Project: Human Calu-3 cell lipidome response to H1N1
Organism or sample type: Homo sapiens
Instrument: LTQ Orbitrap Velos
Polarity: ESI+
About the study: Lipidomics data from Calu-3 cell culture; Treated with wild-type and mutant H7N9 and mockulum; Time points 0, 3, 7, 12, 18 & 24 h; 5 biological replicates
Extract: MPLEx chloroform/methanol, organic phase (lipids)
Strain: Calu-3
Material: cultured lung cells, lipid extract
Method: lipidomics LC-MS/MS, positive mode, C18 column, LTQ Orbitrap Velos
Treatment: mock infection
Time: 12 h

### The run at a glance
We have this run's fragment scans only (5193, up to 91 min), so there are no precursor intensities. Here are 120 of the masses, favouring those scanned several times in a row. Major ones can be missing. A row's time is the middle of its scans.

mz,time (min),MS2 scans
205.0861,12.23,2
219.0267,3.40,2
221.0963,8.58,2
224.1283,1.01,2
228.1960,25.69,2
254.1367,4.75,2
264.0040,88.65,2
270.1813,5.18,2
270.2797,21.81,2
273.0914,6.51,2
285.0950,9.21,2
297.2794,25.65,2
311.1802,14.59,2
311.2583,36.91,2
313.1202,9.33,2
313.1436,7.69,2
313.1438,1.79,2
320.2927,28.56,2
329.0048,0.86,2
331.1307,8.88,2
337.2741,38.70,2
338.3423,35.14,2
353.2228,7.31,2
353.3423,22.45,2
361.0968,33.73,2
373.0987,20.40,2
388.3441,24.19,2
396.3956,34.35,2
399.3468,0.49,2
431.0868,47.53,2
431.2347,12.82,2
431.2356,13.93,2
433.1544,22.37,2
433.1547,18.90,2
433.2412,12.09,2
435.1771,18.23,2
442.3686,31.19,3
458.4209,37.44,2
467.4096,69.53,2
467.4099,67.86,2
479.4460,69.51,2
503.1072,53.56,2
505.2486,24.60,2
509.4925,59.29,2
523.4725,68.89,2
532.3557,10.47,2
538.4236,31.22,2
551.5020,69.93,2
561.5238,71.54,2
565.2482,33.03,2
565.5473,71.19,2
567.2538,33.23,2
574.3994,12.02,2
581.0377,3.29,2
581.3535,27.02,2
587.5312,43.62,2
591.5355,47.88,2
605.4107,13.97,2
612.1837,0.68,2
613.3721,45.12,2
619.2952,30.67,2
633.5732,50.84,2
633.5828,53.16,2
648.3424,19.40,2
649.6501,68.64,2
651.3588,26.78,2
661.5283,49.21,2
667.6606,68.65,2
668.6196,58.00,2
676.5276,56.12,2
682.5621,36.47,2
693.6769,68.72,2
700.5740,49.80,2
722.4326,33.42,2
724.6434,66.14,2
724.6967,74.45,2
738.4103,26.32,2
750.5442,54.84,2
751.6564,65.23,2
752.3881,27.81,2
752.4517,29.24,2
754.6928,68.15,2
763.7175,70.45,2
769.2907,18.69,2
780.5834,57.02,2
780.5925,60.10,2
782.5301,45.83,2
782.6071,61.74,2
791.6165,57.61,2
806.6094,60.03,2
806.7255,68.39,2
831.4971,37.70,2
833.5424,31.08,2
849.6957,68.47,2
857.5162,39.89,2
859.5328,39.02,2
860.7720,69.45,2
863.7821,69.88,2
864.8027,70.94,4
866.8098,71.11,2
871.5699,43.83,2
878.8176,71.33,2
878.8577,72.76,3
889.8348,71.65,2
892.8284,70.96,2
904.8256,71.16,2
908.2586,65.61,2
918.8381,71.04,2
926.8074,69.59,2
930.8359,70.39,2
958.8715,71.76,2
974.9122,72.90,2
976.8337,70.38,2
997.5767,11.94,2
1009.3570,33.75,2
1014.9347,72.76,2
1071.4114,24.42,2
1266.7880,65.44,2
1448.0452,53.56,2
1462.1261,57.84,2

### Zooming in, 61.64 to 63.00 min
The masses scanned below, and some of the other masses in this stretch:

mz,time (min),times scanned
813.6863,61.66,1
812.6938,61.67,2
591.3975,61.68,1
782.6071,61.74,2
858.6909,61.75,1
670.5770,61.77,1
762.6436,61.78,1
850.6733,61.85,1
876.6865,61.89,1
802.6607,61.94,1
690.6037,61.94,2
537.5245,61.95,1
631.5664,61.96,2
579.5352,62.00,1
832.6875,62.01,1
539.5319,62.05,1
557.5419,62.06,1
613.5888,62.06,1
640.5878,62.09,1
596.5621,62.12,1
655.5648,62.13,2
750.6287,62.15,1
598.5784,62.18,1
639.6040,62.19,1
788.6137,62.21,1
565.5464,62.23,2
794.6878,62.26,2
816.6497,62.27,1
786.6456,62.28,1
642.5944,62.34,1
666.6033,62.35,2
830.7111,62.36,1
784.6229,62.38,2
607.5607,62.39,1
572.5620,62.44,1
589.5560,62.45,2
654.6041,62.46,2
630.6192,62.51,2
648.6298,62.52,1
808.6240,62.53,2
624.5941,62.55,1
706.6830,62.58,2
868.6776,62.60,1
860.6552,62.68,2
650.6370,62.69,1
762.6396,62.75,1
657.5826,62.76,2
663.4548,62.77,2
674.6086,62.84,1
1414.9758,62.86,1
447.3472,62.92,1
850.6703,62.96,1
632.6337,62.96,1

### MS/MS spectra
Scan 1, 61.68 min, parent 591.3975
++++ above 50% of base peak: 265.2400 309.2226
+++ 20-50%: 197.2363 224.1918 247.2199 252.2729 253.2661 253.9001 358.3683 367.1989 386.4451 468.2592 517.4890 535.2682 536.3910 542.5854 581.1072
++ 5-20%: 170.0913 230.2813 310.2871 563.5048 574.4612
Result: Composition C38H56O3P+; not identified further. This scan alone may not settle the call.

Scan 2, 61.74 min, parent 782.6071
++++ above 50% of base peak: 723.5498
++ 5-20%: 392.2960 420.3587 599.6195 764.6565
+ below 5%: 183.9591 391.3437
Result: Tentative composition C45H85NO7P+. This scan alone may not settle the call.

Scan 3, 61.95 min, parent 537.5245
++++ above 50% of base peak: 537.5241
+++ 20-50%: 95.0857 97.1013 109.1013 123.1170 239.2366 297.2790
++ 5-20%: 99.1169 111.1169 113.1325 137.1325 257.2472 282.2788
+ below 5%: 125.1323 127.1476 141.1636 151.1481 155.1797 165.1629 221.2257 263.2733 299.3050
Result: Candidate ion formulas, none certain: C35H69O3+ 0.87. The first would be C35H68O3 as [M+H]+. Under C35H69O3+: assigned product ions: 297.2790 C19H37O2+, 263.2733 C19H35+, 257.2472 C16H33O2+, 239.2366 C16H31O+, 221.2257 C16H29+, 165.1629 C12H21+, 155.1797 C11H23+, 151.1481 C11H19+, 141.1636 C10H21+, 137.1325 C10H17+, 127.1476 C9H19+, 125.1323 C9H17+, 123.1170 C9H15+, 113.1325 C8H17+, 111.1169 C8H15+, 109.1013 C8H13+, 99.1169 C7H15+, 97.1013 C7H13+, 95.0857 C7H11+. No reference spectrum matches.

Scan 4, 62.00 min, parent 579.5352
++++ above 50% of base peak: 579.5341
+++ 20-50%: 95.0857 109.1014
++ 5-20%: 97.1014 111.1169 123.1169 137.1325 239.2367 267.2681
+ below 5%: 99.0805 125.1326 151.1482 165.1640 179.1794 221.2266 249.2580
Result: Composition C37H71O4+; not identified further. Estimated probability 1.00. Class: Glycerolipids.
Assigned peaks: 95.0857 = C7H11+ | 97.1014 = C7H13+ | 109.1014 = C8H13+ | 111.1169 = C8H15+ | 123.1169 = C9H15+ | 125.1326 = C9H17+ | 137.1325 = C10H17+ | 151.1482 = C11H19+ | 165.1640 = C12H21+ | 221.2266 = C16H29+ | 239.2367 = C16H31O+ | 249.2580 = C18H33+ | 267.2681 = C18H35O+ | 579.5341 = C37H71O4+ (precursor)

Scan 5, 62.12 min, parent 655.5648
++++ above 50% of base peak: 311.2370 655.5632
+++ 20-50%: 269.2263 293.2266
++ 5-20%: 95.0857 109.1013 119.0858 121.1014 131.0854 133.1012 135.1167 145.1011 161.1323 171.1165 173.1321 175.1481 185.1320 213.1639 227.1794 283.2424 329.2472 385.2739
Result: Composition C43H75O4+; not identified further. Estimated probability 0.99. Class: Glycerolipids.
Assigned peaks: 95.0857 = C7H11+ | 109.1013 = C8H13+ | 119.0858 = C9H11+ | 121.1014 = C9H13+ | 131.0854 = C10H11+ | 133.1012 = C10H13+ | 135.1167 = C10H15+ | 145.1011 = C11H13+ | 161.1323 = C12H17+ | 171.1165 = C13H15+ | 173.1321 = C13H17+ | 175.1481 = C13H19+ | 185.1320 = C14H17+ | 213.1639 = C16H21+ | 227.1794 = C17H23+ | 269.2263 = C20H29+ | 283.2424 = C21H31+ | 293.2266 = C22H29+ | 311.2370 = C22H31O+ | 329.2472 = C22H33O2+ | 385.2739 = C25H37O3+ | 655.5632 = C43H75O4+ (precursor)

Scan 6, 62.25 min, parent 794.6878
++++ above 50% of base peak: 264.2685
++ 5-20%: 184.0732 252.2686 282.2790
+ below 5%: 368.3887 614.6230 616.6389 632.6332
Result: C48H92NO7+; most likely C48H93NO8 as [M+H-H2O]+. No structure assigned. Estimated probability 0.99. Class: Sphingolipids.
Assigned peaks: 252.2686 = C17H34N+ | 264.2685 = C18H34N+ | 282.2790 = C18H36NO+ | 616.6389 = C42H82NO+ loss of C6H10O6

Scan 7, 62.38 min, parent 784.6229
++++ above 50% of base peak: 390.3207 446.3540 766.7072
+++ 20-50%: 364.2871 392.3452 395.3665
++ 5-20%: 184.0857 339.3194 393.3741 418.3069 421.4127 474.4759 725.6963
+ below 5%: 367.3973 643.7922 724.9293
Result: Composition C45H87NO7P+; not identified further. This scan alone may not settle the call.

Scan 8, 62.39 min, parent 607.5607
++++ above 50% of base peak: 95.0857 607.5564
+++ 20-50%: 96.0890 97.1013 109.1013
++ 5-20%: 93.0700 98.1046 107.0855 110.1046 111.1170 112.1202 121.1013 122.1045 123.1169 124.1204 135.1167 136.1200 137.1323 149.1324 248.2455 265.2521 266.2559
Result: Fragments with one fitting formula: 149.1324 C11H17+, 137.1323 C10H17+, 135.1167 C10H15+, 123.1169 C9H15+, 121.1013 C9H13+, 111.1170 C8H15+, 109.1013 C8H13+, 107.0855 C8H11+, 97.1013 C7H13+, 95.0857 C7H11+, 93.0700 C7H9+. No confident formula. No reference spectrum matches.

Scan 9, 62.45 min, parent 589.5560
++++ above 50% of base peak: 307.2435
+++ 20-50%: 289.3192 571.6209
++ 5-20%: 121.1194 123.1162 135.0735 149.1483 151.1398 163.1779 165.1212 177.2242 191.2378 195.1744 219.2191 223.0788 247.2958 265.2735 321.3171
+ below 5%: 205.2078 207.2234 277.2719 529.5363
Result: Tentative composition C39H73O3+.

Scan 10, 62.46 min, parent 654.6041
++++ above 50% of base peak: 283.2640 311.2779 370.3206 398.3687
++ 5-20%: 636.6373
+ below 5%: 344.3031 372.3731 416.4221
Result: Tentative composition C40H80NO5+. This scan alone may not settle the call.

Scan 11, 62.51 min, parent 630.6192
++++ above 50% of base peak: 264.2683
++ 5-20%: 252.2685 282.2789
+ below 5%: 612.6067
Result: Cer 18:1;O2/24:1, C42H81NO3, [M+H-H2O]+; ceramide by its class-specific fragments.
Assigned peaks: 252.2685 = C17H34N+ | 264.2683 = C18H34N+ | 282.2789 = C18H36NO+

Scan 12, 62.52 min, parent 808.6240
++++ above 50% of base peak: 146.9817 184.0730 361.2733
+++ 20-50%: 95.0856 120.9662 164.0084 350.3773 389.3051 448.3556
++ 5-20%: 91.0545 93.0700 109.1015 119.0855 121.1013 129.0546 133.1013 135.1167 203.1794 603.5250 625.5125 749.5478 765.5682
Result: Composition C47H87NO7P+; not identified further. Estimated probability 0.92. Class: Glycerophospholipids.
Assigned peaks: 91.0545 = C7H7+ | 93.0700 = C7H9+ | 95.0856 = C7H11+ | 109.1015 = C8H13+ | 119.0855 = C9H11+ | 121.1013 = C9H13+ | 129.0546 = C6H9O3+ | 133.1013 = C10H13+ | 135.1167 = C10H15+ | 184.0730 = C5H15NO4P+ | 203.1794 = C15H23+ | 350.3773 = C24H48N+ | 361.2733 = C23H37O3+ | 389.3051 = C25H41O3+ | 448.3556 = C24H51NO4P+ | 749.5478 = C44H78O7P+ loss of C3H9N | 765.5682 = C44H80NO7P+•

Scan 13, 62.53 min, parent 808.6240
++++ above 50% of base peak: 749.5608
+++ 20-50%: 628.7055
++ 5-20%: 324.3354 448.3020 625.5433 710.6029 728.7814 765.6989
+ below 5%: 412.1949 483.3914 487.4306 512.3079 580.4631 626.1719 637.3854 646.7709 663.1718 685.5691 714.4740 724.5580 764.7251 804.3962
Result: Tentative composition C47H87NO7P+. This scan alone may not settle the call. Some main peaks are unassigned, so the spectrum may be mixed.

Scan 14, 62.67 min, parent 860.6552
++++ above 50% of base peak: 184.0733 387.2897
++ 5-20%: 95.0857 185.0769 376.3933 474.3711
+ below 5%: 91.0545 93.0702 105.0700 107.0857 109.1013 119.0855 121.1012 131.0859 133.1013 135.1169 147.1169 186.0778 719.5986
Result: Tentative composition C51H91NO7P+. Estimated probability 0.75. Class: Glycerophospholipids.
Assigned peaks: 95.0857 = C7H11+ | 121.1012 = C9H13+ | 184.0733 = C5H15NO4P+ | 376.3933 = C26H50N+ | 387.2897 = C25H39O3+ | 474.3711 = C26H53NO4P+

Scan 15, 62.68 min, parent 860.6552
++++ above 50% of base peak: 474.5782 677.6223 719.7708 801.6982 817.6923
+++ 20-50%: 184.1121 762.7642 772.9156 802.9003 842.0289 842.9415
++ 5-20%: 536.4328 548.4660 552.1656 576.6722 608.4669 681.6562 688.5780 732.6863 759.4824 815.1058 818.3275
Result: Tentative composition C51H91NO7P+. This scan alone may not settle the call.

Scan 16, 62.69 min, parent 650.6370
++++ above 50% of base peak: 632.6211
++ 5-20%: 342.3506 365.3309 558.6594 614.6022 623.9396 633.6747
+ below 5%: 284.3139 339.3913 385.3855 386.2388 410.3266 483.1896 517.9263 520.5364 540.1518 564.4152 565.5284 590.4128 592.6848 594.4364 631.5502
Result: Tentative composition C42H82NO3+. What was isolated is the M+2 isotope of that ion.

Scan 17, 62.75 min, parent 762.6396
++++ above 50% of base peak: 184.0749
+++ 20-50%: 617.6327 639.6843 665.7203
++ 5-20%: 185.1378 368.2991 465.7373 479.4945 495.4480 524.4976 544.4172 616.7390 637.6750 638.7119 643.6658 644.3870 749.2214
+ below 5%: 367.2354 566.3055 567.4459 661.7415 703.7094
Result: ether phosphatidylcholine; PC O-35:0; C43H88NO7P; [M+H]+.
Assigned peaks: 184.0749 = C12H10NO+

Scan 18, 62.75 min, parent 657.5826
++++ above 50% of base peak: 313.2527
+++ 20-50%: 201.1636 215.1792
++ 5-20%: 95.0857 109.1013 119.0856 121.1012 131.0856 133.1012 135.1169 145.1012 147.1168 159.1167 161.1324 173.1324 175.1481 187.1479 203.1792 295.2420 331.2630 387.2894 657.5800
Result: Composition C43H77O4+; not identified further. Estimated probability 1.00. Class: Glycerolipids.
Assigned peaks: 95.0857 = C7H11+ | 109.1013 = C8H13+ | 119.0856 = C9H11+ | 121.1012 = C9H13+ | 131.0856 = C10H11+ | 133.1012 = C10H13+ | 135.1169 = C10H15+ | 145.1012 = C11H13+ | 147.1168 = C11H15+ | 159.1167 = C12H15+ | 161.1324 = C12H17+ | 173.1324 = C13H17+ | 175.1481 = C13H19+ | 187.1479 = C14H19+ | 201.1636 = C15H21+ | 203.1792 = C15H23+ | 215.1792 = C16H23+ | 295.2420 = C22H31+ | 313.2527 = C22H33O+ | 331.2630 = C22H35O2+ | 387.2894 = C25H39O3+ | 657.5800 = C43H77O4+ (precursor)

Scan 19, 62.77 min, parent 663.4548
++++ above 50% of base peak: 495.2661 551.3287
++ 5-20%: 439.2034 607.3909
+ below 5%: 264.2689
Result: [M+H]+ of C42H63O4P, probably Tris(2,4-di-tert-butylphenyl)phosphate, CC(C)(C)c1ccc(OP(=O)(Oc2ccc(C(C)(C)C)cc2C(C)(C)C)Oc2ccc(C(C)(C)C)cc2C(C)(C)C)c(C(C)(C)C)c1. Estimated probability 0.80.
Possible structures for C42H63O4P [M+H]+ (probability): Tris(2,4-di-tert-butylphenyl)phosphate, CC(C)(C)c1ccc(OP(=O)(Oc2ccc(C(C)(C)C)cc2C(C)(C)C)Oc2ccc(C(C)(C)C)cc2C(C)(C)C)c(C(C)(C)C)c1: 0.80 | tris(3,5-ditert-butylphenyl) phosphate, CC(C)(C)c1cc(OP(=O)(Oc2cc(C(C)(C)C)cc(C(C)(C)C)c2)Oc2cc(C(C)(C)C)cc(C(C)(C)C)c2)cc(C(C)(C)C)c1: 0.04 | not listed: 0.16
Assigned peaks: 439.2034 = C26H32O4P+ | 495.2661 = C30H40O4P+ loss of C12H24 | 551.3287 = C34H48O4P+ loss of C8H16 | 607.3909 = C38H56O4P+ loss of C4H8

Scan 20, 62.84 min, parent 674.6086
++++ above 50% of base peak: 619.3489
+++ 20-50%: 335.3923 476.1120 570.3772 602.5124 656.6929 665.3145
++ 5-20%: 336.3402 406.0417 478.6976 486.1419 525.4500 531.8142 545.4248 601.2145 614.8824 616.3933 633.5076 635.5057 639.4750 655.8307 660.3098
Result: Composition C43H80NO4+; not identified further. This ion alone may not settle the call.

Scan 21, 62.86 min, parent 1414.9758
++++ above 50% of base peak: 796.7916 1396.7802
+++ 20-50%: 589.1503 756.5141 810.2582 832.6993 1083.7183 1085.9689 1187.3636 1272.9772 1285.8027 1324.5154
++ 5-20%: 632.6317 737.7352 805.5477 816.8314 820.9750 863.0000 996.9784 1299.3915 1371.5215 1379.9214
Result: Tentative composition C77H142NO17P2+. Some main peaks are unassigned, so the spectrum may be mixed.

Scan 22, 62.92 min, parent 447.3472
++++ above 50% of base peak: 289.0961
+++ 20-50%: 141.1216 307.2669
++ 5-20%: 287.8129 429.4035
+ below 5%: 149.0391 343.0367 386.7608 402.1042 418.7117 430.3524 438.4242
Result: Tentative composition C28H47O4+. This scan alone may not settle the call. Some main peaks are unassigned, so the spectrum may be mixed.

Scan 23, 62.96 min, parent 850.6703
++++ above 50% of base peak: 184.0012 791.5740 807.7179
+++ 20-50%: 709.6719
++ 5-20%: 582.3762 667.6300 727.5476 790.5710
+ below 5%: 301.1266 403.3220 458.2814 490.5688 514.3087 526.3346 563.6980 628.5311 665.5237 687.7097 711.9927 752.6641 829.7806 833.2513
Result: Tentative composition C50H93NO7P+.

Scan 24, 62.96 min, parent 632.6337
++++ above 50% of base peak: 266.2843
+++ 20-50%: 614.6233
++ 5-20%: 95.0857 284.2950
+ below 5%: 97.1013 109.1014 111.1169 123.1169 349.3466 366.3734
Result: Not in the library, but it fragments like Cer 42:1;O2 offset by -18.0106 = -H2O. 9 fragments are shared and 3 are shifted. That gives C42H82NO2+. Most simply water lost: an anhydro form, or an in-source dehydration ion of the same compound, position undetermined. The formula is firmer than the structure.
Assigned peaks: 95.0857 = C7H11+ | 97.1013 = C7H13+ | 109.1014 = C8H13+ | 111.1169 = C8H15+ | 123.1169 = C9H15+ | 266.2843 = C18H36N+ | 284.2950 = C18H38NO+ | 349.3466 = C24H45O+ | 366.3734 = C24H48NO+ | 614.6233 = C42H80NO+ loss of H2O

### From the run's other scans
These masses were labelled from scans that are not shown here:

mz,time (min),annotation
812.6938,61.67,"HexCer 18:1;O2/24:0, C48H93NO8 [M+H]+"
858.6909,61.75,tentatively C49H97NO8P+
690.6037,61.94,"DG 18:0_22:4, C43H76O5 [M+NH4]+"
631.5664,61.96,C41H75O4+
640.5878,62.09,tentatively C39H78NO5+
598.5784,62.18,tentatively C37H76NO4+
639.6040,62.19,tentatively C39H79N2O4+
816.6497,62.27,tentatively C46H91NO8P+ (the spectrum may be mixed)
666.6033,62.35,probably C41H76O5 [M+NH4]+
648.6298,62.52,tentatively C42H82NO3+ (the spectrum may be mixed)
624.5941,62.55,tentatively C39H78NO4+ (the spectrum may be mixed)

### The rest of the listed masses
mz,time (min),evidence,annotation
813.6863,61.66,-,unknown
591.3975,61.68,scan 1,probably C38H56O3P+
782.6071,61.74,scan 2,tentatively C45H85NO7P+
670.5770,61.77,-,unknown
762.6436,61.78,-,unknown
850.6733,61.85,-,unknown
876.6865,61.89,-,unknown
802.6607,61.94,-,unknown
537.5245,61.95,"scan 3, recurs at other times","unknown (perhaps background, or a peak's tail)"
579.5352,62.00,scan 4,C37H71O4+
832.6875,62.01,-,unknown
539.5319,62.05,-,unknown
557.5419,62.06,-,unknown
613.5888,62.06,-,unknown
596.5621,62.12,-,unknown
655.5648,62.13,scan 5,C43H75O4+
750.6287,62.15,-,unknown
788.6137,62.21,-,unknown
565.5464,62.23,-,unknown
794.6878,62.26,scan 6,probably C48H93NO8 [M+H-H2O]+
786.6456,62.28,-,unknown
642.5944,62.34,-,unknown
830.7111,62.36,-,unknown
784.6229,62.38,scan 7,probably C45H87NO7P+
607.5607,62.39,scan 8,unknown
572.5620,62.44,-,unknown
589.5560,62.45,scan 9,tentatively C39H73O3+
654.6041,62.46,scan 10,tentatively C40H80NO5+
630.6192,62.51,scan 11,"Cer 18:1;O2/24:1, C42H81NO3 [M+H-H2O]+"
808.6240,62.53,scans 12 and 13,C47H87NO7P+
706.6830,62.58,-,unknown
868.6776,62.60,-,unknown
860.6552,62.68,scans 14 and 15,tentatively C51H91NO7P+
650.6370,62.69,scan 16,perhaps an isotope peak of C42H82NO3+
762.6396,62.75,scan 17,"PC O-35:0, C43H88NO7P [M+H]+"
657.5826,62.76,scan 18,C43H77O4+
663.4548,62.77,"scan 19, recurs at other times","likely Tris(2,4-di-tert-butylphenyl)phosphate, C42H63O4P [M+H]+, usually a lab contaminant (perhaps background, or a peak's tail)"
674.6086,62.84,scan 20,probably C43H80NO4+
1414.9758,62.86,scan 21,tentatively C77H142NO17P2+ (the spectrum may be mixed)
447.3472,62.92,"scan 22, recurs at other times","tentatively C28H47O4+ (the spectrum may be mixed) (perhaps background, or a peak's tail)"
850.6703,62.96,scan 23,tentatively C50H93NO7P+
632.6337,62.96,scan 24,C42H82NO2+